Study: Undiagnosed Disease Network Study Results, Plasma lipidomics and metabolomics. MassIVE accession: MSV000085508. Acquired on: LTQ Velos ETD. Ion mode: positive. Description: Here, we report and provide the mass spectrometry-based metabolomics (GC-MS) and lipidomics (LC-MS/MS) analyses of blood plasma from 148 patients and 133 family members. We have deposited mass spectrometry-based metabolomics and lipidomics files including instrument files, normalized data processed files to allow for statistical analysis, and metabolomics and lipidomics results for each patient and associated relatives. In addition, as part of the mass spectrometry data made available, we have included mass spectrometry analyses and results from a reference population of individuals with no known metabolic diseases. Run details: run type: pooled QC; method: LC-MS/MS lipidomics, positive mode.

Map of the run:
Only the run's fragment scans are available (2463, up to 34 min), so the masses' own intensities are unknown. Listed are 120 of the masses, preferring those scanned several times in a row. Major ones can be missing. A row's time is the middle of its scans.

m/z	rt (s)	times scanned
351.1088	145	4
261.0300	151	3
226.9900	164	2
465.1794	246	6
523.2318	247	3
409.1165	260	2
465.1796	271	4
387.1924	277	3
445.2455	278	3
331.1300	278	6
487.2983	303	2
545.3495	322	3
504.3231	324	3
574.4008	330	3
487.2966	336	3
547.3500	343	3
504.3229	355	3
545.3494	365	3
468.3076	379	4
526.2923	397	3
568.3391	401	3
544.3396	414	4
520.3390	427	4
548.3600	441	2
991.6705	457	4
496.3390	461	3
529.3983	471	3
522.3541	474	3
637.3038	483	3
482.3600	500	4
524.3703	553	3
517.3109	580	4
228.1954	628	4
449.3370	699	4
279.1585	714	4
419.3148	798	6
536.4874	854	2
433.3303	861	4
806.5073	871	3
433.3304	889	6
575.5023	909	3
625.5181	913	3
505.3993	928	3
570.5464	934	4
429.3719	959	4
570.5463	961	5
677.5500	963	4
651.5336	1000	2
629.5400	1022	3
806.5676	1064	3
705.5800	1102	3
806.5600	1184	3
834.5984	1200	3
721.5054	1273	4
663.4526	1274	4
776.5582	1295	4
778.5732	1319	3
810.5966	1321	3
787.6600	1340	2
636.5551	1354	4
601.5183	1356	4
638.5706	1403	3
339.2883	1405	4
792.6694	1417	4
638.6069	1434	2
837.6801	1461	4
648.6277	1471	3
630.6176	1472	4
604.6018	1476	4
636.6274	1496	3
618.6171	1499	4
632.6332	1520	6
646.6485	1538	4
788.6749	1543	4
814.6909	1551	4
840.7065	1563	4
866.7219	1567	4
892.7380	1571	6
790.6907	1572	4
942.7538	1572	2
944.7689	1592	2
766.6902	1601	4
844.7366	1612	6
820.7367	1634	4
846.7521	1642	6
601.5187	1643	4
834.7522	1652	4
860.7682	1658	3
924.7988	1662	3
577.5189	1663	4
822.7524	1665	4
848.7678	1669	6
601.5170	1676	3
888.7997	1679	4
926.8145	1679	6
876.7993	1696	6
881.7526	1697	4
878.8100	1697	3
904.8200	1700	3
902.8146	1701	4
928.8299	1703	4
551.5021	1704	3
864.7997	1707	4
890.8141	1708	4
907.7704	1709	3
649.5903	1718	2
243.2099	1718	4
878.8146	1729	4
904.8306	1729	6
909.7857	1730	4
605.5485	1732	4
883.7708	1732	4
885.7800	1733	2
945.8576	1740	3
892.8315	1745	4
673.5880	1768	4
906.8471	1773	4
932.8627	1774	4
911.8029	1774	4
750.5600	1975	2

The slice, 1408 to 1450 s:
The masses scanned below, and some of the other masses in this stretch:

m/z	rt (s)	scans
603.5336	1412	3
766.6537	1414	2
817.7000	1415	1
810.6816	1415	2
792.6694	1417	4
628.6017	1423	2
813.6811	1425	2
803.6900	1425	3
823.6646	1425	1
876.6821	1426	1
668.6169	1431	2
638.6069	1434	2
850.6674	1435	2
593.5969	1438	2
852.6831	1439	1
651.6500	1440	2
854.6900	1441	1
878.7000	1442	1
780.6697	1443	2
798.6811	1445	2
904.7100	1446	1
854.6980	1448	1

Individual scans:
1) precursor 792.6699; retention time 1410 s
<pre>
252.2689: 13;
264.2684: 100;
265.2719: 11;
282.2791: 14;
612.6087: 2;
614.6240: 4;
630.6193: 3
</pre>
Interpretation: Likely the lipid HexCer 42:2;O2 (C48H91NO8, [M+H-H2O]+). (p = 0.81).
Assigned peaks: m/z 614.6240 C42H80NO+; m/z 282.2791 C18H36NO+; m/z 264.2684 C18H34N+; m/z 252.2689 C17H34N+

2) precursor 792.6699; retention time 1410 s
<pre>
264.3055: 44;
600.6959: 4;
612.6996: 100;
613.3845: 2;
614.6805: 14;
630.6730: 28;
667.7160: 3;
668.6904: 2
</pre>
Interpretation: The ion is C48H90NO7+. This scan alone may not settle the call. Much of the strong signal is not assigned to this ion.

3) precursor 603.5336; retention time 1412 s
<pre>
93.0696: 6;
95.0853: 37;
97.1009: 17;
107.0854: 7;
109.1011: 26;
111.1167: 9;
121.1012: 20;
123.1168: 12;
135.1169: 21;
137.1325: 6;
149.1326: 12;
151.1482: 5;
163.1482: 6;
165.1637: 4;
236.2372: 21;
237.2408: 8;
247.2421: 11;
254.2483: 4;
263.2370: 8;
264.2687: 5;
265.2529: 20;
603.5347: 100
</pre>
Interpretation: C39H71O4+; most likely C39H72O5 as [M+H-H2O]+. No structure assigned. (p = 0.87). Likely class: Glycerolipids.
Assigned peaks: m/z 603.5347 C39H71O4+ precursor; m/z 265.2529 C18H33O+; m/z 263.2370 C18H31O+; m/z 247.2421 C18H31+; m/z 165.1637 C12H21+; m/z 163.1482 C12H19+; m/z 151.1482 C11H19+; m/z 149.1326 C11H17+; m/z 137.1325 C10H17+; m/z 135.1169 C10H15+; m/z 123.1168 C9H15+; m/z 121.1012 C9H13+; m/z 111.1167 C8H15+; m/z 109.1011 C8H13+; m/z 107.0854 C8H11+; m/z 97.1009 C7H13+; m/z 95.0853 C7H11+; m/z 93.0696 C7H9+

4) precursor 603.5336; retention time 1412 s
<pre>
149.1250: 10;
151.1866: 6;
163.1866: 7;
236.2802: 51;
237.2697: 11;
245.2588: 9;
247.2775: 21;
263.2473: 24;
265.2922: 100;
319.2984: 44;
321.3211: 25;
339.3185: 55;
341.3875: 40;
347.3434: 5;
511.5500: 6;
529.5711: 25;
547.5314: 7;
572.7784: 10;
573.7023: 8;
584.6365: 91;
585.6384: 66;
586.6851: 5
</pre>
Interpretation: Tentative composition C39H71O4+.

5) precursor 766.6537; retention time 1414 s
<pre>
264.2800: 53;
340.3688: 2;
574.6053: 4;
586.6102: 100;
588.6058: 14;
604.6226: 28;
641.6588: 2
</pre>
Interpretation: The ion is C46H88NO7+. This scan alone may not settle the call.

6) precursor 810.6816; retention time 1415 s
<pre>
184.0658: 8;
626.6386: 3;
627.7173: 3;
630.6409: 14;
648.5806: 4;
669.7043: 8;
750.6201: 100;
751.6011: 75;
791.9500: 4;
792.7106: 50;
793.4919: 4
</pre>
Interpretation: Tentative composition C48H92NO8+. This scan alone may not settle the call.

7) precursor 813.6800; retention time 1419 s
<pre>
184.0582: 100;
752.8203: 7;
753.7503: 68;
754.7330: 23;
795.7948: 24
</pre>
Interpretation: Tentative composition C47H94N2O6P+. This scan alone may not settle the call. Much of the strong signal is not assigned to this ion.

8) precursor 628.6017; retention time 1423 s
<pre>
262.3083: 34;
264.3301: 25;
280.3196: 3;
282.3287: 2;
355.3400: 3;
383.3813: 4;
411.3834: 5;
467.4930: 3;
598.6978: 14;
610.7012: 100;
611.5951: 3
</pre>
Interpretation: Likely inorganic or metal-containing ion. (p = 0.80)

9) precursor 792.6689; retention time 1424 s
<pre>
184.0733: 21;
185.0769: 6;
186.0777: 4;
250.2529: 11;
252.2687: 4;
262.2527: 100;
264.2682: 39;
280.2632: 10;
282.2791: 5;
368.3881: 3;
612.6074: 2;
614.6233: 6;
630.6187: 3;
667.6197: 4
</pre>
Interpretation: A weak lead: HexCer 42:2;O2, C48H91NO8, [M+H-H2O]+. (p = 0.61).
Assigned peaks: m/z 614.6233 C42H80NO+; m/z 282.2791 C18H36NO+; m/z 280.2632 C18H34NO+; m/z 264.2682 C18H34N+; m/z 262.2527 C18H32N+; m/z 250.2529 C17H32N+

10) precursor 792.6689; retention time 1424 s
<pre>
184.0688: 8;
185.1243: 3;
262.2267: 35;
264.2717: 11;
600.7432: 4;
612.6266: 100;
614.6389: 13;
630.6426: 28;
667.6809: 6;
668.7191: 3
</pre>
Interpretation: A weak lead: HexCer 42:2;O2, C48H91NO8, [M+H-H2O]+. (p = 0.66).
Assigned peaks: m/z 612.6266 C39H82NO3+

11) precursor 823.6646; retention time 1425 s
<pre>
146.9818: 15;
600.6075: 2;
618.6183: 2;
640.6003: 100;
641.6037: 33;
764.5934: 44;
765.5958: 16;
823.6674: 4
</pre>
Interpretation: C46H93N2NaO6P+; most likely C46H93N2O6P as [M+Na]+. No structure assigned. (p = 0.90). Likely class: Sphingolipids.
Assigned peaks: m/z 823.6674 C46H93N2NaO6P+ precursor; m/z 764.5934 C43H84NNaO6P+ (C3H9N lost); m/z 146.9818 C2H5NaO4P+

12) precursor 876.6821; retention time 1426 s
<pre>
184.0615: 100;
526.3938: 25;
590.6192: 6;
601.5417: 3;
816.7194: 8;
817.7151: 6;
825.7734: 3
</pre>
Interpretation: Tentative composition C52H95NO7P+. This scan alone may not settle the call.

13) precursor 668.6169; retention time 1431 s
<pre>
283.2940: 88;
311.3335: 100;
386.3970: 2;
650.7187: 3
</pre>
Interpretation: The ion is C41H82NO5+. This scan alone may not settle the call.

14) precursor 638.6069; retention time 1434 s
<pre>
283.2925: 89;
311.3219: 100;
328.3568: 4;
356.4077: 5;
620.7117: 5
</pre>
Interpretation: Tentative composition C40H80NO4+. This scan alone may not settle the call. Much of the strong signal is not assigned to this ion.

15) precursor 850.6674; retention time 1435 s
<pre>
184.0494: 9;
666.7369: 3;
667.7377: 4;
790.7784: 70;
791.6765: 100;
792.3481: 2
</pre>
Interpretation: The ion is C50H93NO7P+. This scan alone may not settle the call.

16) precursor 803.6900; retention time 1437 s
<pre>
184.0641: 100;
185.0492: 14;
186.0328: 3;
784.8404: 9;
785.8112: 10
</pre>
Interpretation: Tentative composition C46H94N2O6P+. The selected precursor is its M+2 isotope peak. (p = 0.62)

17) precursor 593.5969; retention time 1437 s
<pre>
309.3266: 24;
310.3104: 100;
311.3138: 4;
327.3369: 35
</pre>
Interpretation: Likely CCCCCCCCCCCCCCCCCC(=O)NCCNC(=O)CCCCCCCCCCCCCCCCC or a close isomer (C38H76N2O2, [M+H]+). (p = 0.75). Likely class: Fatty Acyls.
Assigned peaks: m/z 327.3369 C20H43N2O+; m/z 310.3104 C20H40NO+; m/z 309.3266 C20H41N2+

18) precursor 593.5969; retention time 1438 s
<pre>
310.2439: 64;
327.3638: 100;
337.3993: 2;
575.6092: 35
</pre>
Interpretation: Tentative composition C38H77N2O2+. This scan alone may not settle the call.

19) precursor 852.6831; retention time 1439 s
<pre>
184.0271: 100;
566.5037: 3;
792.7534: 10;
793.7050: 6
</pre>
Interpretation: Tentative composition C50H95NO7P+.

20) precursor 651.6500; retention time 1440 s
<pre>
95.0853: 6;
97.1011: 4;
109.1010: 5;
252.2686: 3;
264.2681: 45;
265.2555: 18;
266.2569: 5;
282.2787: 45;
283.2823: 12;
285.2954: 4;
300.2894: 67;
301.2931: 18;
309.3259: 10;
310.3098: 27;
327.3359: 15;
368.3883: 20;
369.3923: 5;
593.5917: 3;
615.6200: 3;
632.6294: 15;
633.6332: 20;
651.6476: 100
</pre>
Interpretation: Likely inorganic or metal-containing ion. This scan alone may not settle the call. (p = 0.78)

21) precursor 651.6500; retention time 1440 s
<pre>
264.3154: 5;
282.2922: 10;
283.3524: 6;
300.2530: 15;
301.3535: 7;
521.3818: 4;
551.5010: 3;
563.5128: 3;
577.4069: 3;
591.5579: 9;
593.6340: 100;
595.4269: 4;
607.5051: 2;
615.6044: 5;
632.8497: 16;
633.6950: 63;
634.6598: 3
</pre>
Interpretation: Likely inorganic or metal-containing ion. This scan alone may not settle the call. (p = 0.78)

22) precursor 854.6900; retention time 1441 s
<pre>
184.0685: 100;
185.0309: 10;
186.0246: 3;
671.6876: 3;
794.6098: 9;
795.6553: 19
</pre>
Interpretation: Tentative composition C50H95NO7P+. The selected precursor is its M+2 isotope peak.

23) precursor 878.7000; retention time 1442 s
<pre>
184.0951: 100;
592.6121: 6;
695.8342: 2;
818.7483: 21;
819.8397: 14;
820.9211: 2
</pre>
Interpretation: Tentative composition C52H97NO7P+. This scan alone may not settle the call.

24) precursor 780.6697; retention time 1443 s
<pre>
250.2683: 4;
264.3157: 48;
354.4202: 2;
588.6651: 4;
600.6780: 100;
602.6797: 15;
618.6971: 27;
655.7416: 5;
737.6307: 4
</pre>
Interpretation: The ion is C47H90NO7+. This scan alone may not settle the call.

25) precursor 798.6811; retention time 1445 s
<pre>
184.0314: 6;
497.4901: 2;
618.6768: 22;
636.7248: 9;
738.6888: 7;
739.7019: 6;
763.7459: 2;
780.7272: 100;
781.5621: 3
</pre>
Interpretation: The ion is C47H92NO8+. This scan alone may not settle the call.

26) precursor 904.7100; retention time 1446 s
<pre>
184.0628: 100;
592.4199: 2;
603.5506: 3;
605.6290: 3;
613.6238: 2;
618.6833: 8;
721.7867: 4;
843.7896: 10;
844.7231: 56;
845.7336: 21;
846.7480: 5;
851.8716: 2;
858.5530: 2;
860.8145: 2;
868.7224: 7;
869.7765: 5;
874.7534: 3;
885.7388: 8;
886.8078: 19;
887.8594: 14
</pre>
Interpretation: Tentative composition C54H99NO7P+. This scan alone may not settle the call.

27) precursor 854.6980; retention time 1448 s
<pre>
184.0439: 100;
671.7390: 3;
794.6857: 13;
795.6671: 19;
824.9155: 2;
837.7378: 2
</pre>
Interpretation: Tentative composition C50H97NO7P+. This scan alone may not settle the call. (p = 0.79)

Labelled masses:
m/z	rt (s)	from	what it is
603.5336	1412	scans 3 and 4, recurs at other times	probably C39H72O5 [M+H-H2O]+ (perhaps background, or a peak's tail)
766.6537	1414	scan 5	probably C46H88NO7+
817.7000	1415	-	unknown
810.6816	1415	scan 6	tentatively C48H92NO8+
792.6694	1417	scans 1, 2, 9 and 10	likely HexCer 42:2;O2, C48H91NO8 [M+H-H2O]+
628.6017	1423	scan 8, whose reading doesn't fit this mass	unknown
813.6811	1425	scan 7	tentatively C47H94N2O6P+ (the spectrum may be mixed)
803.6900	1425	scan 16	perhaps an isotope peak of C46H94N2O6P+
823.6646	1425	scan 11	probably C46H93N2O6P [M+Na]+
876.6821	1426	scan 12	tentatively C52H95NO7P+
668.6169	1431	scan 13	probably C41H82NO5+
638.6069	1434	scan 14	tentatively C40H80NO4+ (the spectrum may be mixed)
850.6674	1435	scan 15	probably C50H93NO7P+
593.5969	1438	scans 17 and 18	likely CCCCCCCCCCCCCCCCCC(=O)NCCNC(=O)CCCCCCCCCCCCCCCCC or an isomer, C38H76N2O2 [M+H]+, usually a lab contaminant
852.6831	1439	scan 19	tentatively C50H95NO7P+
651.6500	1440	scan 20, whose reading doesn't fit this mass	unknown
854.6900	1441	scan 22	perhaps an isotope peak of C50H95NO7P+
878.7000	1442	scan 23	tentatively C52H97NO7P+
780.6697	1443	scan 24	probably C47H90NO7+
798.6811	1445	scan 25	probably C47H92NO8+
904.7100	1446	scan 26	tentatively C54H99NO7P+
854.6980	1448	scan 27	tentatively C50H97NO7P+